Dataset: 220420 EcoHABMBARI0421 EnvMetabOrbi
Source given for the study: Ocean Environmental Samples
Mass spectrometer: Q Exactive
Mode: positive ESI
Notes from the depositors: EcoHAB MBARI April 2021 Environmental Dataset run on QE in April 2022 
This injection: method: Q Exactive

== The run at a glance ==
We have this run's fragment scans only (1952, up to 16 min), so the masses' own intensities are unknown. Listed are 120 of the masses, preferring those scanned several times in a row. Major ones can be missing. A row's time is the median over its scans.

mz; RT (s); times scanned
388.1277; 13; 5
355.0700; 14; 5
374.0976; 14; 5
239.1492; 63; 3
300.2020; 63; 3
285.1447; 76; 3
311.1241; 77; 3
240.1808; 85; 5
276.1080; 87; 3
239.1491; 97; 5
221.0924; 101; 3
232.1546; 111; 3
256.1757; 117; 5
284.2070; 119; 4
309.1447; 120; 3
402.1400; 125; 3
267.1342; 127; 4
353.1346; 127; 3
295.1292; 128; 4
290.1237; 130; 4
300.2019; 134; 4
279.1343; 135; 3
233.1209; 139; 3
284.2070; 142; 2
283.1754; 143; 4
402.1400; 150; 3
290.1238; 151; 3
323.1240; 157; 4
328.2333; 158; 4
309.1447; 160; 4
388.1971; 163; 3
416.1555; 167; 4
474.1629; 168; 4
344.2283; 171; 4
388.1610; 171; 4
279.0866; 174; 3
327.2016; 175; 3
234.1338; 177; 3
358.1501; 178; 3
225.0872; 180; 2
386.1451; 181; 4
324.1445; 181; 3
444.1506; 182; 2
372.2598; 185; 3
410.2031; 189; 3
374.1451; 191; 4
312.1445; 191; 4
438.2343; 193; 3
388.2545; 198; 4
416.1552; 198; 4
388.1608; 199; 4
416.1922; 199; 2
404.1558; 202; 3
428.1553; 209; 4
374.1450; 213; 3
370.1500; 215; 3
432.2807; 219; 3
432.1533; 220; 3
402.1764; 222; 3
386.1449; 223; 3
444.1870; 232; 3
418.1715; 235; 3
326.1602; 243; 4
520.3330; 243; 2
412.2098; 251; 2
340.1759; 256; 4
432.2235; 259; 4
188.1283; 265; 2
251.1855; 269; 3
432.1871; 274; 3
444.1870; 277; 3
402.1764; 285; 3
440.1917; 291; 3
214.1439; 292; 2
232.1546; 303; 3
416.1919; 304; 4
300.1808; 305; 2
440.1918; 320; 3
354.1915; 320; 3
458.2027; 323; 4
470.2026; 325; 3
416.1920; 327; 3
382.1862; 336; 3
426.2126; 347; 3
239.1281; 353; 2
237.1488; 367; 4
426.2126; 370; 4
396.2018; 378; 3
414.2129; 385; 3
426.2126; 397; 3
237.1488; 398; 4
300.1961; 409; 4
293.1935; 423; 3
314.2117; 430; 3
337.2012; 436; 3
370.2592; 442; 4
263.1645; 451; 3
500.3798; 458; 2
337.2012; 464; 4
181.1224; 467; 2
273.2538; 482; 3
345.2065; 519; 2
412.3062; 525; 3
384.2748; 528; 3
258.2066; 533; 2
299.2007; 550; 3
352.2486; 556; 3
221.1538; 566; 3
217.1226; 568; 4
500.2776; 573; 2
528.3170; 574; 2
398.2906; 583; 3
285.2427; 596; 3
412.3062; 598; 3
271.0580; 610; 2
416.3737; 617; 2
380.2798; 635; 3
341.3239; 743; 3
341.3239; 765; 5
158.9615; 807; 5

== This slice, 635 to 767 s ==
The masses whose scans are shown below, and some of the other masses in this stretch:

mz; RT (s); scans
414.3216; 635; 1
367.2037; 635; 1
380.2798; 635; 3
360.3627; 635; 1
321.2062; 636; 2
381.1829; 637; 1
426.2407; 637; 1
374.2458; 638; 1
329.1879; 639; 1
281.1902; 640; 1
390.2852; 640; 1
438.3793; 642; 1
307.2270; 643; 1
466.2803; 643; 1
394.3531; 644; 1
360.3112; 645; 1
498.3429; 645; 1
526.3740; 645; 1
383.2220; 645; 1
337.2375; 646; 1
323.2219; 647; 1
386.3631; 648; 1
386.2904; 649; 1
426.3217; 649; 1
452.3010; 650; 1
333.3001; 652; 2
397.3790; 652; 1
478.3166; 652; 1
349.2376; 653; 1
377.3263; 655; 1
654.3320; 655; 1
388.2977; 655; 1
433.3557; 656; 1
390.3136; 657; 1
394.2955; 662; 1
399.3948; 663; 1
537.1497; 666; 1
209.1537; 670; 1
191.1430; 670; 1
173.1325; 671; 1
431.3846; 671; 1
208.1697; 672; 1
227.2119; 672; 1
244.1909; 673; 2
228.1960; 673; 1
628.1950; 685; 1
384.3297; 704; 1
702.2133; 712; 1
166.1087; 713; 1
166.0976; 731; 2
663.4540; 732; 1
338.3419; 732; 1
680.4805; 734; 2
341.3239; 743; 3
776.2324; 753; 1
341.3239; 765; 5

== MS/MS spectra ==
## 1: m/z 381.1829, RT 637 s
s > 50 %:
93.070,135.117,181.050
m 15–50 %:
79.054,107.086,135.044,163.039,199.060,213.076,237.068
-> Fragments with one fitting formula: 135.117 C10H15+, 107.086 C8H11+, 93.070 C7H9+, 79.054 C6H7+. Formula candidates: C20H30O5P+ 0.32.

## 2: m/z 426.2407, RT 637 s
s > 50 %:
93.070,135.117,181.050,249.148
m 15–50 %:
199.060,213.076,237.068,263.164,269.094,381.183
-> Precursor loses C2H7N to 381.183. Formula candidates: C22H37NO5P+ 0.82. If C22H37NO5P+: fragments: 381.183 C20H30O5P+, 269.094 C13H18O4P+, 237.068 C12H14O3P+, 135.117 C10H15+, 93.070 C7H9+.

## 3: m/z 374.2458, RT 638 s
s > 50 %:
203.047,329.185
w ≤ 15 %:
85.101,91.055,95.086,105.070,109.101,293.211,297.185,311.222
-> Fragments with one fitting formula: 95.086 C7H11+, 85.101 C6H13+.

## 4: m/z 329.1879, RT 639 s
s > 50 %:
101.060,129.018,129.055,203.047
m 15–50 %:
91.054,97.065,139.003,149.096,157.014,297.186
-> Ion formula probably C19H30KO2+. Another ion of the same compound would help confirm this. Confidence 0.58.
Assigned peaks: 203.047 C10H12KO2+; 149.096 C10H13O+; 101.060 C5H9O2+; 97.065 C6H9O+; 91.054 C7H7+

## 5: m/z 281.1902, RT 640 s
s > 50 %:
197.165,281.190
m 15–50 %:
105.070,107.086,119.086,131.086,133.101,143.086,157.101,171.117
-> Ion formula C20H25O+; adduct and structure open. Confidence 1.00.
Assigned peaks: 281.190 C20H25O+ precursor; 171.117 C13H15+; 157.101 C12H13+; 143.086 C11H11+; 133.101 C10H13+; 131.086 C10H11+; 119.086 C9H11+; 107.086 C8H11+; 105.070 C8H9+

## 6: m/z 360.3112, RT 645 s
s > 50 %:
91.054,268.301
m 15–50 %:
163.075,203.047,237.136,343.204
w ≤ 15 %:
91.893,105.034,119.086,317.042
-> Ion formula probably C20H42NO4+. The call may need more than this one scan. Confidence 0.54.
Assigned peaks: 268.301 C18H38N+; 119.086 C9H11+; 105.034 C7H5O+; 91.054 C7H7+

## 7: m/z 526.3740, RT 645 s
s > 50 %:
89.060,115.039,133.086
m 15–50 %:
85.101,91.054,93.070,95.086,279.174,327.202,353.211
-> Formula candidates: C29H52NO7+ 0.76. If C29H52NO7+: fragment formulas: 279.174 C20H23O+, 115.039 C5H7O3+, 95.086 C7H11+, 93.070 C7H9+, 91.054 C7H7+, 85.101 C6H13+.

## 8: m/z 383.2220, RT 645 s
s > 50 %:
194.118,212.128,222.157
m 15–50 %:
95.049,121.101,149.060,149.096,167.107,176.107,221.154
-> Ion formula C24H31O4+; adduct and structure open. A better scan would help confirm this. Much of the strong signal is not assigned to this ion.

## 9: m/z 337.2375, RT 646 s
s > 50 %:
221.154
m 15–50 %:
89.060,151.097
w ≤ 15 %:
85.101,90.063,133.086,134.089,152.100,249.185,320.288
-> Likely formula C20H32O4 ([M+H]+, ion C20H33O4+). Confidence 0.89.
Assigned peaks: 249.185 C16H25O2+; 221.154 C14H21O2+; 151.097 C6H15O4+; 85.101 C6H13+

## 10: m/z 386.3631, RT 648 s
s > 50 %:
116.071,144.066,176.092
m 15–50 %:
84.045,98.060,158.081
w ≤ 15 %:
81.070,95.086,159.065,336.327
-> Ion formula probably C23H48NO3+.

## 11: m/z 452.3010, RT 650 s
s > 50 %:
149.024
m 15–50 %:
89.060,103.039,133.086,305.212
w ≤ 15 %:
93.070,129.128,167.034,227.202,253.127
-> Ion formula probably C25H42NO6+. Confidence 0.69.
Assigned peaks: 305.212 C19H29O3+; 227.202 C14H27O2+; 167.034 C8H7O4+; 149.024 C8H5O3+; 129.128 C8H17O+; 103.039 C4H7O3+; 93.070 C7H9+

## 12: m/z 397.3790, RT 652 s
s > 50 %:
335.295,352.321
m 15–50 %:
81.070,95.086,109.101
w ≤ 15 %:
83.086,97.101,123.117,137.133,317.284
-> Precursor loses C2H7N to 352.321. Fragments with one fitting formula: 137.133 C10H17+, 123.117 C9H15+, 109.101 C8H13+, 97.101 C7H13+, 95.086 C7H11+, 83.086 C6H11+, 81.070 C6H9+. Formula candidates: C24H49N2O2+ 0.18.

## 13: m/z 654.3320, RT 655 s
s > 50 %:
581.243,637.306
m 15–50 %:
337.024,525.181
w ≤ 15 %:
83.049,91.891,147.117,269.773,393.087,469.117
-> [M+NH4]+ of C33H50O8P2; best candidate, uncertain: CC(C)(C)c1ccc(OP2(=O)OCC3(CO2)COP(=O)(Oc2ccc(C(C)(C)C)cc2C(C)(C)C)OC3)c(C(C)(C)C)c1. Confidence 0.66. Likely class: Organic phosphoric acids and derivatives.
Assigned peaks: 637.306 C33H51O8P2+; 581.243 C29H43O8P2+; 525.181 C25H35O8P2+; 393.087 C15H23O8P2+; 337.024 C11H15O8P2+; 147.117 C11H15+; 83.049 C5H7O+
Chance of each structure for C33H50O8P2 [M+NH4]+: CC(C)(C)c1ccc(OP2(=O)OCC3(CO2)COP(=O)(Oc2ccc(C(C)(C)C)cc2C(C)(C)C)OC3)c(C(C)(C)C)c1 66%; none of these 34%

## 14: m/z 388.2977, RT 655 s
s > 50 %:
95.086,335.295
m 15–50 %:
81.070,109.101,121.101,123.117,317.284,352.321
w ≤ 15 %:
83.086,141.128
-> Precursor loses HCl to 352.321. Fragments with one fitting formula: 141.128 C9H17O+, 123.117 C9H15+, 121.101 C9H13+, 109.101 C8H13+, 95.086 C7H11+, 83.086 C6H11+, 81.070 C6H9+. Formula candidates: C21H43NO3P+ 0.09.

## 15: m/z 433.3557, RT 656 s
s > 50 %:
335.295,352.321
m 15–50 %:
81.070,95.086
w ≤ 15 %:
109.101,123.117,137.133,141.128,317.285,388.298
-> Fragments with one fitting formula: 141.128 C9H17O+, 137.133 C10H17+, 123.117 C9H15+, 109.101 C8H13+, 95.086 C7H11+, 81.070 C6H9+.

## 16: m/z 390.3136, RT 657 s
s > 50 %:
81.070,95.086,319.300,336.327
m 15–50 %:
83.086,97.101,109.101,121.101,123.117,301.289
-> Fragments with one fitting formula: 123.117 C9H15+, 121.101 C9H13+, 109.101 C8H13+, 97.101 C7H13+, 95.086 C7H11+, 83.086 C6H11+, 81.070 C6H9+.

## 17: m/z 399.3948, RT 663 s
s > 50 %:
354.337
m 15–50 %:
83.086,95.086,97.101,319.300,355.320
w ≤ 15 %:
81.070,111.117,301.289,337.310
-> Precursor loses C2H7N to 354.337. Fragments with one fitting formula: 111.117 C8H15+, 97.101 C7H13+, 95.086 C7H11+, 83.086 C6H11+, 81.070 C6H9+.

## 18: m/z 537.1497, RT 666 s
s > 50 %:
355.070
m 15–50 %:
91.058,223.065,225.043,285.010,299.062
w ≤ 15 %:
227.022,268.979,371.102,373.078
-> Reads as siloxane background ion. Confidence 0.95.

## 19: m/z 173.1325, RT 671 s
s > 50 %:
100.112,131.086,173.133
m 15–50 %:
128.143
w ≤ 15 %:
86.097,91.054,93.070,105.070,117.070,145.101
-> Precursor loses C2H4 to 145.101, C3H6 to 131.086. Fragments with one fitting formula: 145.101 C11H13+, 131.086 C10H11+, 117.070 C9H9+, 105.070 C8H9+, 93.070 C7H9+, 91.054 C7H7+.

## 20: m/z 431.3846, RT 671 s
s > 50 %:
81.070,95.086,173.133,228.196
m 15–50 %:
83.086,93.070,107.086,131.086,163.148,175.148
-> Formula candidates: C24H51N2O4+ 0.73. If C24H51N2O4+: fragment formulas: 228.196 C13H26NO2+, 175.148 C13H19+, 173.133 C13H17+, 163.148 C12H19+, 131.086 C10H11+, 107.086 C8H11+, 95.086 C7H11+, 93.070 C7H9+, 83.086 C6H11+, 81.070 C6H9+.

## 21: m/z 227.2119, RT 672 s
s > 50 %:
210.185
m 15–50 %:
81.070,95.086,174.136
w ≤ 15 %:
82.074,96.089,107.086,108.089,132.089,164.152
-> A weak lead: FA 10:1 amide of 1,3-diaminopropane, C13H26N2O, [M+H]+. Confidence 0.50.
Assigned peaks: 210.185 C13H24NO+; 107.086 C8H11+; 95.086 C7H11+; 81.070 C6H9+

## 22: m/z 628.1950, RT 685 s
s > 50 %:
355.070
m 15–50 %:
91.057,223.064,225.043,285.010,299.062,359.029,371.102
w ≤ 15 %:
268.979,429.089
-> Reads as siloxane background ion. Confidence 0.95.

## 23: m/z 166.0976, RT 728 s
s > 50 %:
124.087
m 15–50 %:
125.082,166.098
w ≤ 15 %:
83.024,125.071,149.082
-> Likely formula C8H11N3O ([M+H]+, ion C8H12N3O+). Confidence 0.88.
Assigned peaks: 166.098 C8H12N3O+ precursor; 125.071 C6H9N2O+; 124.087 C6H10N3+
Chance of each structure for C8H11N3O [M+H]+: N-(2,5-dimethylpyrimidin-4-yl)acetamide, CC(=O)Nc1nc(C)ncc1C (in silico) 9%; CC(=O)Nc1cnc(C)nc1C (in silico) 4%; CC(=O)Nc1nc(C)cnc1C (in silico) 4%; none of these 83%

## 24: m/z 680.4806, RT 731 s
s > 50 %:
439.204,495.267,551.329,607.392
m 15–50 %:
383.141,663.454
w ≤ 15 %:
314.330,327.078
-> [M+NH4]+ of C42H63O4P, probably Tris(2,4-di-tert-butylphenyl)phosphate, CC(C)(C)c1ccc(OP(=O)(Oc2ccc(C(C)(C)C)cc2C(C)(C)C)Oc2ccc(C(C)(C)C)cc2C(C)(C)C)c(C(C)(C)C)c1. Confidence 0.84. Likely class: Organic phosphoric acids and derivatives.
Assigned peaks: 663.454 C42H64O4P+; 607.392 C38H56O4P+; 551.329 C34H48O4P+; 495.267 C30H40O4P+; 439.204 C26H32O4P+; 383.141 C22H24O4P+; 327.078 C18H16O4P+
Chance of each structure for C42H63O4P [M+NH4]+: Tris(2,4-di-tert-butylphenyl)phosphate, CC(C)(C)c1ccc(OP(=O)(Oc2ccc(C(C)(C)C)cc2C(C)(C)C)Oc2ccc(C(C)(C)C)cc2C(C)(C)C)c(C(C)(C)C)c1 84%; none of these 16%

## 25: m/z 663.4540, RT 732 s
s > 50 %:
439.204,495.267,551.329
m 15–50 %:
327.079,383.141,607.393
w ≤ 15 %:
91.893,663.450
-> Comes out with scan 24, and the two masses fit one molecule, C42H63O4P, as [M+NH4]+ there and [M+H]+ here. [M+H]+ of Tris(2,4-di-tert-butylphenyl)phosphate (C42H63O4P); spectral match. CC(C)(C)c1ccc(OP(=O)(Oc2ccc(C(C)(C)C)cc2C(C)(C)C)Oc2ccc(C(C)(C)C)cc2C(C)(C)C)c(C(C)(C)C)c1. Class: Organic acids and derivatives > Organic phosphoric acids and derivatives.
Assigned peaks: 663.450 C42H64O4P+ precursor; 607.393 C38H56O4P+; 551.329 C34H48O4P+; 495.267 C30H40O4P+; 439.204 C26H32O4P+; 383.141 C22H24O4P+

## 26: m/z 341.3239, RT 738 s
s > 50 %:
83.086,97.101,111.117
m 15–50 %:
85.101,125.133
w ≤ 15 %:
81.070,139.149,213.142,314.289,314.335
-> Likely formula C22H44S ([M+H]+, ion C22H45S+). Confidence 0.84.
Assigned peaks: 139.149 C10H19+; 125.133 C9H17+; 111.117 C8H15+; 97.101 C7H13+; 85.101 C6H13+; 83.086 C6H11+; 81.070 C6H9+

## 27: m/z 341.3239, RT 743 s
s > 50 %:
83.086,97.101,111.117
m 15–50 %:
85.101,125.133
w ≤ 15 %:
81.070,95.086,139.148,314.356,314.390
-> Likely formula C22H44S ([M+H]+, ion C22H45S+). Confidence 0.84.
Assigned peaks: 125.133 C9H17+; 111.117 C8H15+; 97.101 C7H13+; 95.086 C7H11+; 85.101 C6H13+; 83.086 C6H11+; 81.070 C6H9+

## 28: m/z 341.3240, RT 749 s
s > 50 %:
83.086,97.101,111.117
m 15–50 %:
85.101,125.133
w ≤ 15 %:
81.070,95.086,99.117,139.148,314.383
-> Likely formula C22H44S ([M+H]+, ion C22H45S+). Confidence 0.84.
Assigned peaks: 139.148 C10H19+; 125.133 C9H17+; 111.117 C8H15+; 97.101 C7H13+; 95.086 C7H11+; 85.101 C6H13+; 83.086 C6H11+; 81.070 C6H9+

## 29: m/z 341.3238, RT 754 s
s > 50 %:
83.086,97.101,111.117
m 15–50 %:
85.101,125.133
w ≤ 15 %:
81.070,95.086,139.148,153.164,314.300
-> Likely formula C22H44S ([M+H]+, ion C22H45S+). Confidence 0.84.
Assigned peaks: 125.133 C9H17+; 111.117 C8H15+; 97.101 C7H13+; 95.086 C7H11+; 85.101 C6H13+; 83.086 C6H11+; 81.070 C6H9+

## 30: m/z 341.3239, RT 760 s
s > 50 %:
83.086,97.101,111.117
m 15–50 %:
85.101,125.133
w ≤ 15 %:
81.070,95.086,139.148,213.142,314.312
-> Likely formula C22H44S ([M+H]+, ion C22H45S+). Confidence 0.84.
Assigned peaks: 139.148 C10H19+; 125.133 C9H17+; 111.117 C8H15+; 97.101 C7H13+; 85.101 C6H13+; 83.086 C6H11+; 81.070 C6H9+

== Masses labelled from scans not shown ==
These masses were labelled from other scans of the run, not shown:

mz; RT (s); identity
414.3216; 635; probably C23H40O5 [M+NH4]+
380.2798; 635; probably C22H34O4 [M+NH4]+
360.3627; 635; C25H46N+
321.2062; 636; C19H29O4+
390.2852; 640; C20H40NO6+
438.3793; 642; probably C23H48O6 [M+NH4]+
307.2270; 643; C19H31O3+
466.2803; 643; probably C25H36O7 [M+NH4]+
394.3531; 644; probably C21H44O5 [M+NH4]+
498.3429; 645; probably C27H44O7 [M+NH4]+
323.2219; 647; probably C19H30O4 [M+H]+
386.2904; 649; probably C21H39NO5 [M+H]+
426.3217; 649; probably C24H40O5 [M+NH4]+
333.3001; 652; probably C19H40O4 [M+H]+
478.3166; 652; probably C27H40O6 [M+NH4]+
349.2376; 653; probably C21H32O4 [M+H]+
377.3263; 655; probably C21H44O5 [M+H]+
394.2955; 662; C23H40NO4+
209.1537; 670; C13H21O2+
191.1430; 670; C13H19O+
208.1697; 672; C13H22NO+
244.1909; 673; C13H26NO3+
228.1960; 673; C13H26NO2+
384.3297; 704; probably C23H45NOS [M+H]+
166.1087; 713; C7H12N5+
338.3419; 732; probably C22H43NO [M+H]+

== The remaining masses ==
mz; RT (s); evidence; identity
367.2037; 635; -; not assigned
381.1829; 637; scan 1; not assigned
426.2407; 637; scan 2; not assigned
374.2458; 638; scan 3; not assigned
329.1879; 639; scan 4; tentatively C19H30KO2+
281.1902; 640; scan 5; C20H25O+
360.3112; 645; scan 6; tentatively C20H42NO4+
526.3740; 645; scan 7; not assigned
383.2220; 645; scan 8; probably C24H31O4+ (the spectrum may be mixed)
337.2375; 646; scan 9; probably C20H32O4 [M+H]+
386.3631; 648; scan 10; tentatively C23H48NO3+
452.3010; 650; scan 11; tentatively C25H42NO6+
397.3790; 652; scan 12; not assigned
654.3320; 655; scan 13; tentatively CC(C)(C)c1ccc(OP2(=O)OCC3(CO2)COP(=O)(Oc2ccc(C(C)(C)C)cc2C(C)(C)C)OC3)c(C(C)(C)C)c1, C33H50O8P2 [M+NH4]+, usually a lab contaminant
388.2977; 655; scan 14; not assigned
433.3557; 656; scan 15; not assigned
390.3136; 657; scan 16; not assigned
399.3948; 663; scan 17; not assigned
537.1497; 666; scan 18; probably a siloxane background ion
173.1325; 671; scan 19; not assigned
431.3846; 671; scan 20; not assigned
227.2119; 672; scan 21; tentatively FA 10:1 amide of 1,3-diaminopropane, C13H26N2O [M+H]+, usually a lab contaminant
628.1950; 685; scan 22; probably a siloxane background ion
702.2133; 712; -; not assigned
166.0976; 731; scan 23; probably C8H11N3O [M+H]+
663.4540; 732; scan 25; putatively Tris(2,4-di-tert-butylphenyl)phosphate, C42H63O4P [M+H]+, usually a lab contaminant
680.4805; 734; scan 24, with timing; probably [M+NH4]+ of the molecule that gives 663.4540 (putatively Tris(2,4-di-tert-butylphenyl)phosphate), usually a lab contaminant
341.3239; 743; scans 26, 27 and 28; probably C22H44S [M+H]+
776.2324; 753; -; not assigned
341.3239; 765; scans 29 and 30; probably C22H44S [M+H]+

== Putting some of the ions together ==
- At 732 s, 2 masses probably come from one molecule, putatively Tris(2,4-di-tert-butylphenyl)phosphate (C42H63O4P), usually a lab contaminant: 663.4540 [M+H]+ and 680.4805 [M+NH4]+.